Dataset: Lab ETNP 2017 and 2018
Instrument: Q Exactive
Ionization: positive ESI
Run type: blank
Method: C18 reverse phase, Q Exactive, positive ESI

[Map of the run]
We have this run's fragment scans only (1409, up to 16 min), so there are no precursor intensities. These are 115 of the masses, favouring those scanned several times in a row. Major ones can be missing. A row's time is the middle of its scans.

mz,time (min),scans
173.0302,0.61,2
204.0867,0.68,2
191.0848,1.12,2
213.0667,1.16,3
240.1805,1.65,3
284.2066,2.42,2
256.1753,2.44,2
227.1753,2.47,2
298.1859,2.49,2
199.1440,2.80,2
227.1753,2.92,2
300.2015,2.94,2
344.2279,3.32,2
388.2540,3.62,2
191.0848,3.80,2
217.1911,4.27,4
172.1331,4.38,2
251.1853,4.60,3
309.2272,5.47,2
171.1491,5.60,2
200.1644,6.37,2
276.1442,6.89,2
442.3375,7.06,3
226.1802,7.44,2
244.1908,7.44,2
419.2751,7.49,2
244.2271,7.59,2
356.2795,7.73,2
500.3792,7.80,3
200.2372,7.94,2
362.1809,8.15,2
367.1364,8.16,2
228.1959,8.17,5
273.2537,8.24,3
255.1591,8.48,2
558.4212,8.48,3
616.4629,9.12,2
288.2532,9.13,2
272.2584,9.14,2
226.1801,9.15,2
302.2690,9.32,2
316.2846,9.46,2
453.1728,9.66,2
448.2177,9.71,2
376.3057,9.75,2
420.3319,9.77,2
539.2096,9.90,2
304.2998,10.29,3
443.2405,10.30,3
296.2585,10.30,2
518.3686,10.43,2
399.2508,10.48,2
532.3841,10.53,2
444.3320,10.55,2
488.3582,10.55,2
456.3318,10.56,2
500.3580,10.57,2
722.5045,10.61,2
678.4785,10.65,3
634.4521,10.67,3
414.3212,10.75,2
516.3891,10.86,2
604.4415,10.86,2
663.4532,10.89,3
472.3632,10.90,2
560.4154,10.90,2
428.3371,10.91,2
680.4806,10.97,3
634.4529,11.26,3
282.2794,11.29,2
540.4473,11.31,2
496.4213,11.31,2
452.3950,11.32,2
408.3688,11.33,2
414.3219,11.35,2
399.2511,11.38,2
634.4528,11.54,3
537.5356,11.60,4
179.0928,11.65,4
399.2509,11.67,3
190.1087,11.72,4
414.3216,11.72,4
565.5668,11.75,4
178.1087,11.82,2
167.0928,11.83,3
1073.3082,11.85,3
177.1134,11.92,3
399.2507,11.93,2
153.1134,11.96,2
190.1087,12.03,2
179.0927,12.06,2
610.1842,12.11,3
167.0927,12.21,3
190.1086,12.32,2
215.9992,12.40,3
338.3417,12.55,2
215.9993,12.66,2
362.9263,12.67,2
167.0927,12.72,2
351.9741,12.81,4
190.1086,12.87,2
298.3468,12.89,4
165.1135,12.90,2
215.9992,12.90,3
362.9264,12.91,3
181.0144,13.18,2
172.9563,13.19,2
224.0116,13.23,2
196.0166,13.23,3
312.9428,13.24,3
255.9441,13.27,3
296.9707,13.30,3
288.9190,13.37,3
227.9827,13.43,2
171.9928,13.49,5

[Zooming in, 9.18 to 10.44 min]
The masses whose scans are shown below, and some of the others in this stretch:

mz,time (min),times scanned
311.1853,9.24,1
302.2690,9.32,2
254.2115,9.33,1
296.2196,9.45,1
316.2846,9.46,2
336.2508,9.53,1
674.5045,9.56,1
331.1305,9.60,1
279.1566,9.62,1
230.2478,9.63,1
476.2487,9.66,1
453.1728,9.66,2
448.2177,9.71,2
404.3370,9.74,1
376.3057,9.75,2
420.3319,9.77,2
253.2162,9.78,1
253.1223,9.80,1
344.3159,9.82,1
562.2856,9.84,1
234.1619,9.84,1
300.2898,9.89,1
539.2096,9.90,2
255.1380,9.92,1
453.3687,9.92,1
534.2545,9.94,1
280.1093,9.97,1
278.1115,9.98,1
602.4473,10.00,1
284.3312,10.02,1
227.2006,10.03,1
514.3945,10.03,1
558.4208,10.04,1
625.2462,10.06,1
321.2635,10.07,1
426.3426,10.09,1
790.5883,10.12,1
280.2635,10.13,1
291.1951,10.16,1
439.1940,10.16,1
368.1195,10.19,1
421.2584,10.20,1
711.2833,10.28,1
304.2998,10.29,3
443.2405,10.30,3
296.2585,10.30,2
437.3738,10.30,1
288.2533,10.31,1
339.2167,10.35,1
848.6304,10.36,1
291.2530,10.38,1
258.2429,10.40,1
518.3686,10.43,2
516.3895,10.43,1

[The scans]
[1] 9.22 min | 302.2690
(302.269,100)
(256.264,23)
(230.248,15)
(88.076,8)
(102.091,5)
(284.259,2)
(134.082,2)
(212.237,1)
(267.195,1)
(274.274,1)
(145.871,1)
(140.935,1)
Likely formula C17H35NO3 ([M+H]+, ion C17H36NO3+). Likely class: Carboxylic acids and derivatives.
Peaks:
88.076 = C4H10NO+
102.091 = C5H12NO+
134.082 = C5H12NO3+ loss of C12H24
212.237 = C14H30N+ loss of C3H6O3
230.248 = C14H32NO+ loss of C3H4O2
256.264 = C16H34NO+ loss of CH2O2
284.259 = C17H34NO2+ loss of H2O
302.269 = C17H36NO3+ precursor
Possible structures for C17H35NO3 [M+H]+ (probability):
28% 2-[dodecyl(2-hydroxyethyl)amino]propanoic acid, CCCCCCCCCCCCN(CCO)C(C)C(=O)O
72% other

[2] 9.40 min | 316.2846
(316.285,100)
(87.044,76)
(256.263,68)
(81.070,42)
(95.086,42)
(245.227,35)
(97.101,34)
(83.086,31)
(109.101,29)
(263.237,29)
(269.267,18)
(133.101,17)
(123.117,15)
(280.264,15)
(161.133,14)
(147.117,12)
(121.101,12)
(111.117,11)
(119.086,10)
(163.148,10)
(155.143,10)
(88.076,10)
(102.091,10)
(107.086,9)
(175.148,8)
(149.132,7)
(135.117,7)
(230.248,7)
The ion is C18H38NO3+.
Peaks:
81.070 = C6H9+
83.086 = C6H11+
87.044 = C4H7O2+
88.076 = C4H10NO+
95.086 = C7H11+
97.101 = C7H13+
102.091 = C5H12NO+
107.086 = C8H11+
109.101 = C8H13+
111.117 = C8H15+
119.086 = C9H11+
121.101 = C9H13+
123.117 = C9H15+
133.101 = C10H13+
135.117 = C10H15+
147.117 = C11H15+
149.132 = C11H17+
155.143 = C10H19O+ loss of C8H19NO2
161.133 = C12H17+
163.148 = C12H19+
230.248 = C14H32NO+ loss of C4H6O2
245.227 = C18H29+
256.263 = C16H34NO+ loss of C2H4O2
263.237 = C18H31O+ loss of 2 H2O + NH3
280.264 = C18H34NO+ loss of 2 H2O
316.285 = C18H38NO3+ precursor

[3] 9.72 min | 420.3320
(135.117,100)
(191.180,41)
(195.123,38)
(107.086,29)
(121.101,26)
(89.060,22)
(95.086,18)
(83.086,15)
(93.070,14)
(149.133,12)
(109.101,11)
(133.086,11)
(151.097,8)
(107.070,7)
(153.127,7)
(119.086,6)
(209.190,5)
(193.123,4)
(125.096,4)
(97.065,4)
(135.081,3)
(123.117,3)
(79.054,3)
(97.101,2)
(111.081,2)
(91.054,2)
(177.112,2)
Likely formula C22H42O6 ([M+NH4]+, ion C22H46NO6+).
Peaks:
83.086 = C6H11+
93.070 = C7H9+
95.086 = C7H11+
107.070 = C4H11O3+
107.086 = C8H11+
109.101 = C8H13+
119.086 = C9H11+
121.101 = C9H13+
135.117 = C10H15+
149.133 = C11H17+
151.097 = C6H15O4+
153.127 = C10H17O+
191.180 = C14H23+
193.123 = C12H17O2+
195.123 = C8H19O5+
209.190 = C14H25O+

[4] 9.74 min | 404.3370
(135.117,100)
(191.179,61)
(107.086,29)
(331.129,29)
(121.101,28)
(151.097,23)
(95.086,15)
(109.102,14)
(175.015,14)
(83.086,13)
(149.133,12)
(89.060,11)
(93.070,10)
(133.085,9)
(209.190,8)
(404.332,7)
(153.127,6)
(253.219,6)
Formula C22H42O5 ([M+NH4]+), rings plus double bonds: 2. No structure assigned.
Peaks:
83.086 = C6H11+
93.070 = C7H9+
95.086 = C7H11+
107.086 = C8H11+
109.102 = C8H13+
121.101 = C9H13+
135.117 = C10H15+
149.133 = C11H17+
151.097 = C6H15O4+
153.127 = C10H17O+
191.179 = C14H23+
209.190 = C14H25O+

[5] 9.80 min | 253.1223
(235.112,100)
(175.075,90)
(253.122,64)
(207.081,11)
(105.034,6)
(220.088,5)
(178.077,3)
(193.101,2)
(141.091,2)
The ion is C17H17O2+. May be an in-source fragment.
Peaks:
105.034 = C7H5O+ loss of C10H12O
175.075 = C11H11O2+ loss of C6H6
207.081 = C15H11O+ loss of C2H6O
235.112 = C17H15O+ loss of H2O
253.122 = C17H17O2+ precursor

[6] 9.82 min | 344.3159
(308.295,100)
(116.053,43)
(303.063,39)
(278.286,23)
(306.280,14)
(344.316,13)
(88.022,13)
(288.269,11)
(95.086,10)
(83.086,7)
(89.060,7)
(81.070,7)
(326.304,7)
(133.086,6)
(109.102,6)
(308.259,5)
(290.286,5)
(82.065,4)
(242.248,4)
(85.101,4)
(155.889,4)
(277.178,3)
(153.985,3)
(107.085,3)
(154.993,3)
Likely formula C20H41NO3 ([M+H]+, ion C20H42NO3+).
Peaks:
81.070 = C6H9+
82.065 = C5H8N+
83.086 = C6H11+
95.086 = C7H11+
109.102 = C8H13+
278.286 = C19H36N+
290.286 = C20H36N+ loss of 3 H2O
308.295 = C20H38NO+ loss of 2 H2O
326.304 = C20H40NO2+ loss of H2O
344.316 = C20H42NO3+ precursor

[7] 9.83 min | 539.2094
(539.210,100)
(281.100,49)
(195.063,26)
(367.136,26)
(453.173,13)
The ion is C24H36NaO12+.
Peaks:
195.063 = C8H12NaO4+
281.100 = C12H18NaO6+
367.136 = C16H24NaO8+ loss of C8H12O4
453.173 = C20H30NaO10+ loss of C4H6O2
539.210 = C24H36NaO12+ precursor

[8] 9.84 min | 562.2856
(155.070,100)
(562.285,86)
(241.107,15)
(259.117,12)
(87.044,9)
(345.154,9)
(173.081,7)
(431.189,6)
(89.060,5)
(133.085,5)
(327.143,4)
Formula only (level 4): C26H40O12, [M+NH4]+.
Peaks:
87.044 = C4H7O2+
89.060 = C4H9O2+
133.085 = C6H13O3+
155.070 = C8H11O3+
173.081 = C8H13O4+
241.107 = C12H17O5+
259.117 = C12H19O6+
345.154 = C16H25O8+
562.285 = C26H44NO12+ precursor

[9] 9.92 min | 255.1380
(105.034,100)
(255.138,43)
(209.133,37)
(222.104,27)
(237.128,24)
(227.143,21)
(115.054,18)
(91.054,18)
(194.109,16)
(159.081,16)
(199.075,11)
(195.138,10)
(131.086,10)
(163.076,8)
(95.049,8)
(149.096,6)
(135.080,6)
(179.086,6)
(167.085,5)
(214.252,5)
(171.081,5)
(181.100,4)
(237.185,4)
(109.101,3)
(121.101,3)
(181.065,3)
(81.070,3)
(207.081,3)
The ion is C17H19O2+.
Peaks:
91.054 = C7H7+ loss of C10H12O2
95.049 = C6H7O+ loss of C11H12O
105.034 = C7H5O+ loss of C10H14O
115.054 = C9H7+ loss of C8H12O2
131.086 = C10H11+ loss of C7H8O2
135.080 = C9H11O+ loss of C8H8O
149.096 = C10H13O+ loss of C7H6O
159.081 = C11H11O+ loss of C6H8O
163.076 = C10H11O2+ loss of C7H8
167.085 = C13H11+ loss of C4H8O2
171.081 = C12H11O+ loss of C5H8O
179.086 = C14H11+ loss of C3H8O2
194.109 = C15H14+•
199.075 = C13H11O2+ loss of C4H8
209.133 = C16H17+ loss of CH2O2
222.104 = C16H14O+•
227.143 = C16H19O+ loss of CO
237.128 = C17H17O+ loss of H2O
255.138 = C17H19O2+ precursor

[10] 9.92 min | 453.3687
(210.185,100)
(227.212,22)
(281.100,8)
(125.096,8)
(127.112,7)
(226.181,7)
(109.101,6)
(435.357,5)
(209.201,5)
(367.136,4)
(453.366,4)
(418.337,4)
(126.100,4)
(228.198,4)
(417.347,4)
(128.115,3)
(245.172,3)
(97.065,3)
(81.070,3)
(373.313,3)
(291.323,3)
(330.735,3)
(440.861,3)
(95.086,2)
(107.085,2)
Best ion formula, uncertain: C26H49N2O4+.
Peaks:
109.101 = C8H13+
125.096 = C8H13O+
127.112 = C8H15O+
209.201 = C13H25N2+
210.185 = C13H24NO+
226.181 = C13H24NO2+
227.212 = C13H27N2O+
435.357 = C26H47N2O3+ loss of H2O
453.366 = C26H49N2O4+ precursor

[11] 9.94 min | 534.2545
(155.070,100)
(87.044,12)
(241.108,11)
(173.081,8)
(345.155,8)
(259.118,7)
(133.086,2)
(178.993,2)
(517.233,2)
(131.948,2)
Tentatively CC1CC(=O)OC(C)CC(=O)OC(C)CC(=O)OC(C)CC(=O)OC(C)CC(=O)OC(C)CC(=O)O1 (C24H36O12, [M+NH4]+).
Peaks:
87.044 = C4H7O2+
155.070 = C8H11O3+
173.081 = C8H13O4+
241.108 = C12H17O5+
259.118 = C12H19O6+
345.155 = C16H25O8+ loss of C8H15NO4
Possible structures for C24H36O12 [M+NH4]+ (probability):
61% CC1CC(=O)OC(C)CC(=O)OC(C)CC(=O)OC(C)CC(=O)OC(C)CC(=O)OC(C)CC(=O)O1
9% CCC1OC(=O)C(CC)OC(=O)C(CC)OC(=O)C(CC)OC(=O)C(CC)OC(=O)C(CC)OC1=O
30% other

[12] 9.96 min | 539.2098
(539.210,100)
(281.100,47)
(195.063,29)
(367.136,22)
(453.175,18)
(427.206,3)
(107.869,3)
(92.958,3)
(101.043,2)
Appears at about the same time as scan 11, and the two masses fit one molecule, C24H36O12, as [M+NH4]+ there and [M+Na]+ here. The ion is then C24H36NaO12+.
Peaks:
195.063 = C8H12NaO4+
281.100 = C12H18NaO6+
367.136 = C16H24NaO8+ loss of C8H12O4
539.210 = C24H36NaO12+ precursor

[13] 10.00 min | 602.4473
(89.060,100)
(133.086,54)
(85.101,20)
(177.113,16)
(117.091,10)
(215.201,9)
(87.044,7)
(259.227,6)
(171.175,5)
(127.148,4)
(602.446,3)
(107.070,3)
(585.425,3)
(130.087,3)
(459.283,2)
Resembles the [M+NH4]+ spectrum of Polidocanol (CCCCCCCCCCCCOCCOCCOCCOCCOCCOCCOCCOCCOCCO, m/z 600.4681); the precursor differs by +O -CH2. 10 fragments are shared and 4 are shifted. So [M+NH4]+ of C29H60O11. Treat the relationship as a lead only.
Peaks:
85.101 = C6H13+
87.044 = C4H7O2+
89.060 = C4H9O2+
107.070 = C4H11O3+
117.091 = C6H13O2+
127.148 = C9H19+
133.086 = C6H13O3+
171.175 = C11H23O+
177.113 = C8H17O4+
215.201 = C13H27O2+
259.227 = C15H31O3+
602.446 = C29H64NO11+ precursor

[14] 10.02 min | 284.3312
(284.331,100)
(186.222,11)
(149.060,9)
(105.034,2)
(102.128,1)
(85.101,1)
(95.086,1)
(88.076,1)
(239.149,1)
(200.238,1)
The ion is C19H42N+. Likely class: Organonitrogen compounds.
Peaks:
85.101 = C6H13+ loss of C13H29N
102.128 = C6H16N+ loss of C13H26
186.222 = C12H28N+ loss of C7H14
200.238 = C13H30N+ loss of C6H12
284.331 = C19H42N+ precursor

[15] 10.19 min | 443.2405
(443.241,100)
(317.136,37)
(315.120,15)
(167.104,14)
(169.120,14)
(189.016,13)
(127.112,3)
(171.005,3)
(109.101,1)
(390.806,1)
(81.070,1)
Likely formula C24H36O6 ([M+Na]+, ion C24H36NaO6+).
Peaks:
127.112 = C8H15O+
167.104 = C8H16NaO2+
169.120 = C8H18NaO2+
189.016 = C8H6NaO4+
315.120 = C16H20NaO5+ loss of C8H16O
317.136 = C16H22NaO5+ loss of C8H14O
443.241 = C24H36NaO6+ precursor

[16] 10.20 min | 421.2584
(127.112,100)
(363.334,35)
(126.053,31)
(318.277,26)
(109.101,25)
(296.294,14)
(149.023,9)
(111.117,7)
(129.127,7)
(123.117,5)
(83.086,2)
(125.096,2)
Best ion formula, uncertain: C24H37O6+.
Peaks:
109.101 = C8H13+
111.117 = C8H15+
123.117 = C9H15+
127.112 = C8H15O+
129.127 = C8H17O+
149.023 = C8H5O3+

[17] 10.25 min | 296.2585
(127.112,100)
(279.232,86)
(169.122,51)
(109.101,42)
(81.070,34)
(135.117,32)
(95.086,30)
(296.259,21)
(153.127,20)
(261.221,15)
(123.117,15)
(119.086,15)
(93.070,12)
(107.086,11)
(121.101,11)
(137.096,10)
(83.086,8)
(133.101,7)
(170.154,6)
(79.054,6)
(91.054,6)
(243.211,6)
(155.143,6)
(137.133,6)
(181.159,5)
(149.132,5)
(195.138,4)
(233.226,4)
The ion is C18H34NO2+.
Peaks:
79.054 = C6H7+
81.070 = C6H9+
83.086 = C6H11+
91.054 = C7H7+
93.070 = C7H9+
95.086 = C7H11+
107.086 = C8H11+ loss of C10H23NO2
109.101 = C8H13+ loss of C10H21NO2
119.086 = C9H11+
121.101 = C9H13+ loss of C9H21NO2
123.117 = C9H15+ loss of C9H19NO2
127.112 = C8H15O+ loss of C10H19NO
133.101 = C10H13+
135.117 = C10H15+ loss of C8H19NO2
137.096 = C9H13O+ loss of C9H21NO
137.133 = C10H17+ loss of C8H17NO2
149.132 = C11H17+ loss of C7H17NO2
153.127 = C10H17O+ loss of C8H17NO
155.143 = C10H19O+ loss of C8H15NO
169.122 = C10H17O2+ loss of C8H17N
170.154 = C10H20NO+ loss of C8H14O
181.159 = C12H21O+ loss of C6H13NO
195.138 = C12H19O2+ loss of C6H15N
233.226 = C17H29+ loss of CH5NO2
243.211 = C18H27+ loss of 2 H2O + NH3
261.221 = C18H29O+ loss of H2O + NH3
279.232 = C18H31O2+ loss of NH3
296.259 = C18H34NO2+ precursor

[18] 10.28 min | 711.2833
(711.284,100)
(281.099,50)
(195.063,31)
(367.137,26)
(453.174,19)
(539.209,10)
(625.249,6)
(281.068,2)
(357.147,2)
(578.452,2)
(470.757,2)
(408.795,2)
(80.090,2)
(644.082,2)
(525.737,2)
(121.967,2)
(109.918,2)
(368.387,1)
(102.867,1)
The ion is C32H48NaO16+.
Peaks:
195.063 = C8H12NaO4+
281.099 = C12H18NaO6+
367.137 = C16H24NaO8+
453.174 = C20H30NaO10+
539.209 = C24H36NaO12+ loss of C8H12O4
711.284 = C32H48NaO16+ precursor

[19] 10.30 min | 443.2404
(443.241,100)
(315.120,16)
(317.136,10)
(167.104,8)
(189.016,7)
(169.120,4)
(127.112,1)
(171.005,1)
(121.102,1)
Likely formula C24H36O6 ([M+Na]+, ion C24H36NaO6+).
Peaks:
127.112 = C8H15O+
167.104 = C8H16NaO2+
169.120 = C8H18NaO2+
189.016 = C8H6NaO4+
315.120 = C16H20NaO5+ loss of C8H16O
317.136 = C16H22NaO5+ loss of C8H14O
443.241 = C24H36NaO6+ precursor

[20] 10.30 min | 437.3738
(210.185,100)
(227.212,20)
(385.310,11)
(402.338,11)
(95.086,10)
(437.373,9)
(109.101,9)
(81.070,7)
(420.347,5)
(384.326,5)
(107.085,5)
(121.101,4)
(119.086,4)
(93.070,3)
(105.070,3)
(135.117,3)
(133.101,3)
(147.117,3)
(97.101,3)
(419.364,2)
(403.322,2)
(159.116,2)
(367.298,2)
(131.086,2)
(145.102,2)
The ion is C26H49N2O3+.
Peaks:
81.070 = C6H9+
95.086 = C7H11+
107.085 = C8H11+
109.101 = C8H13+
210.185 = C13H24NO+
227.212 = C13H27N2O+
384.326 = C26H42NO+ loss of 2 H2O + NH3
402.338 = C26H44NO2+ loss of H2O + NH3
420.347 = C26H46NO3+ loss of NH3
437.373 = C26H49N2O3+ precursor

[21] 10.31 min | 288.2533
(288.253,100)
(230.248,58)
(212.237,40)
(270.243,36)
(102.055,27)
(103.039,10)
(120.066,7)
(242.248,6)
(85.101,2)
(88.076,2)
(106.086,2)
Likely formula C16H33NO3 ([M+H]+, ion C16H34NO3+).
Peaks:
102.055 = C4H8NO2+ loss of C12H26O
103.039 = C4H7O3+ loss of C12H27N
120.066 = C4H10NO3+ loss of C12H24
212.237 = C14H30N+ loss of C2H4O3
230.248 = C14H32NO+ loss of C2H2O2
242.248 = C15H32NO+ loss of CH2O2
270.243 = C16H32NO2+ loss of H2O
288.253 = C16H34NO3+ precursor

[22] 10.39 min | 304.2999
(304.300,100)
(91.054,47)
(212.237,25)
The ion is C21H38N+. Likely class: Benzene and substituted derivatives.
Peaks:
91.054 = C7H7+
212.237 = C14H30N+ loss of C7H8
304.300 = C21H38N+ precursor

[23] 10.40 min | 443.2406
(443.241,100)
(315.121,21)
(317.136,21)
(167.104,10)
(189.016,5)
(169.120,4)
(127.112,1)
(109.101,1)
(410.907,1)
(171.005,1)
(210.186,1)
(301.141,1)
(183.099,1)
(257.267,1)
Likely formula C24H36O6 ([M+Na]+, ion C24H36NaO6+).
Peaks:
109.101 = C8H13+
127.112 = C8H15O+
167.104 = C8H16NaO2+
169.120 = C8H18NaO2+
189.016 = C8H6NaO4+
315.121 = C16H20NaO5+ loss of C8H16O
317.136 = C16H22NaO5+ loss of C8H14O
443.241 = C24H36NaO6+ precursor

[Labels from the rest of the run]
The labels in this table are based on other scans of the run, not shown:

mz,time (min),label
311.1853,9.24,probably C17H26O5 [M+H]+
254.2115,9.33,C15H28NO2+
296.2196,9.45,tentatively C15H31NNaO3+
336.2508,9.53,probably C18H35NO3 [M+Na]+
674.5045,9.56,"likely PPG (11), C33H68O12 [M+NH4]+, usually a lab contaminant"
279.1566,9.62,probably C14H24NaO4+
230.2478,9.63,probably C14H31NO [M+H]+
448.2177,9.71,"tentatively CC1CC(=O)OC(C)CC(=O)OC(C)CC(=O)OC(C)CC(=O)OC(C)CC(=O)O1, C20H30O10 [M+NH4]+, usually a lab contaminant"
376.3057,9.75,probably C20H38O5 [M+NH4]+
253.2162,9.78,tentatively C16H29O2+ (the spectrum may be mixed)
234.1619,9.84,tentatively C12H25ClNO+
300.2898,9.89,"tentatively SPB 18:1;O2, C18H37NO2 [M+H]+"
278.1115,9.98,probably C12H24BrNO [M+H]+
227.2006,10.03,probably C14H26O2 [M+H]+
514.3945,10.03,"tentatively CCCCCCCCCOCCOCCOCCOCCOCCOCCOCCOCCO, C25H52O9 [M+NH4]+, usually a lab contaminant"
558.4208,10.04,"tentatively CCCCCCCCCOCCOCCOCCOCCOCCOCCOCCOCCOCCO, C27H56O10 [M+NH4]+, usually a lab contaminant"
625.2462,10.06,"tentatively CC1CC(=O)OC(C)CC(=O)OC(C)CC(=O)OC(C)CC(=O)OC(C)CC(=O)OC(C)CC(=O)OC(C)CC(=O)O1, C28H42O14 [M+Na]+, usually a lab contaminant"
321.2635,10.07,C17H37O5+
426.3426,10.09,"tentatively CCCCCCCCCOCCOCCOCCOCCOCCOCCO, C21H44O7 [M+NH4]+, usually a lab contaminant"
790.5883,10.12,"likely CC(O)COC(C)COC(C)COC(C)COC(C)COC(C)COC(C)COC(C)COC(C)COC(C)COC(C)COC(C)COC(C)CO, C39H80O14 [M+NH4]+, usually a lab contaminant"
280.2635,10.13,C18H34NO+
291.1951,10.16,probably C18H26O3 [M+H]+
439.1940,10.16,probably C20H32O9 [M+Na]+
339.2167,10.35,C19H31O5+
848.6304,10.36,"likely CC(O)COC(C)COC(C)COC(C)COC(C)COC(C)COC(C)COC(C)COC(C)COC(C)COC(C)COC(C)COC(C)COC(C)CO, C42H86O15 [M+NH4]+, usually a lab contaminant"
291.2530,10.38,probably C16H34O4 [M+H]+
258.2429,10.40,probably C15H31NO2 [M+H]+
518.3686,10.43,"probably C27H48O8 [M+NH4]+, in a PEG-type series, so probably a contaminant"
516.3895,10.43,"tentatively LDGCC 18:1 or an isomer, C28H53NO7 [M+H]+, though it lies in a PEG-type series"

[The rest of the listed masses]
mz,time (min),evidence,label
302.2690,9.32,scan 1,probably C17H35NO3 [M+H]+
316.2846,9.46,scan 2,C18H38NO3+
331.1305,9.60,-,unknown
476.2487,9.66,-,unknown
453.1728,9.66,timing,"probably [M+Na]+ of the molecule that gives 448.2177 (C20H30O10), usually a lab contaminant"
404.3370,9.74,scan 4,probably C22H42O5 [M+NH4]+
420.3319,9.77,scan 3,probably C22H42O6 [M+NH4]+
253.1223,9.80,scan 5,C17H17O2+
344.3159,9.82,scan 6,probably C20H41NO3 [M+H]+
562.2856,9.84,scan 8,probably C26H40O12 [M+NH4]+
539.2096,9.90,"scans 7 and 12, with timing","probably [M+Na]+ of the molecule that gives 534.2545 (C24H36O12), usually a lab contaminant"
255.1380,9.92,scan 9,C17H19O2+
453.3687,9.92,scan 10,tentatively C26H49N2O4+
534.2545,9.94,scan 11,"tentatively CC1CC(=O)OC(C)CC(=O)OC(C)CC(=O)OC(C)CC(=O)OC(C)CC(=O)OC(C)CC(=O)O1, C24H36O12 [M+NH4]+, usually a lab contaminant"
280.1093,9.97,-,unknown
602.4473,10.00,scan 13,probably C29H60O11 [M+NH4]+
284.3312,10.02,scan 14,C19H42N+
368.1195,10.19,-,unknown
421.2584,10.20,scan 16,tentatively C24H37O6+
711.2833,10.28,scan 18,C32H48NaO16+
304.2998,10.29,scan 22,C21H38N+
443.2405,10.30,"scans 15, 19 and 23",probably C24H36O6 [M+Na]+
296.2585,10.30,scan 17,C18H34NO2+
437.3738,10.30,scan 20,C26H49N2O3+
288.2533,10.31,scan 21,probably C16H33NO3 [M+H]+

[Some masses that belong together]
- At 9.71 min, 2 masses probably come from one molecule, tentatively CC1CC(=O)OC(C)CC(=O)OC(C)CC(=O)OC(C)CC(=O)OC(C)CC(=O)O1 (C20H30O10), usually a lab contaminant: 448.2177 [M+NH4]+ and 453.1728 [M+Na]+.
- At 9.94 min, 2 masses probably come from one molecule, tentatively CC1CC(=O)OC(C)CC(=O)OC(C)CC(=O)OC(C)CC(=O)OC(C)CC(=O)OC(C)CC(=O)O1 (C24H36O12), usually a lab contaminant: 534.2545 [M+NH4]+ and 539.2096 [M+Na]+.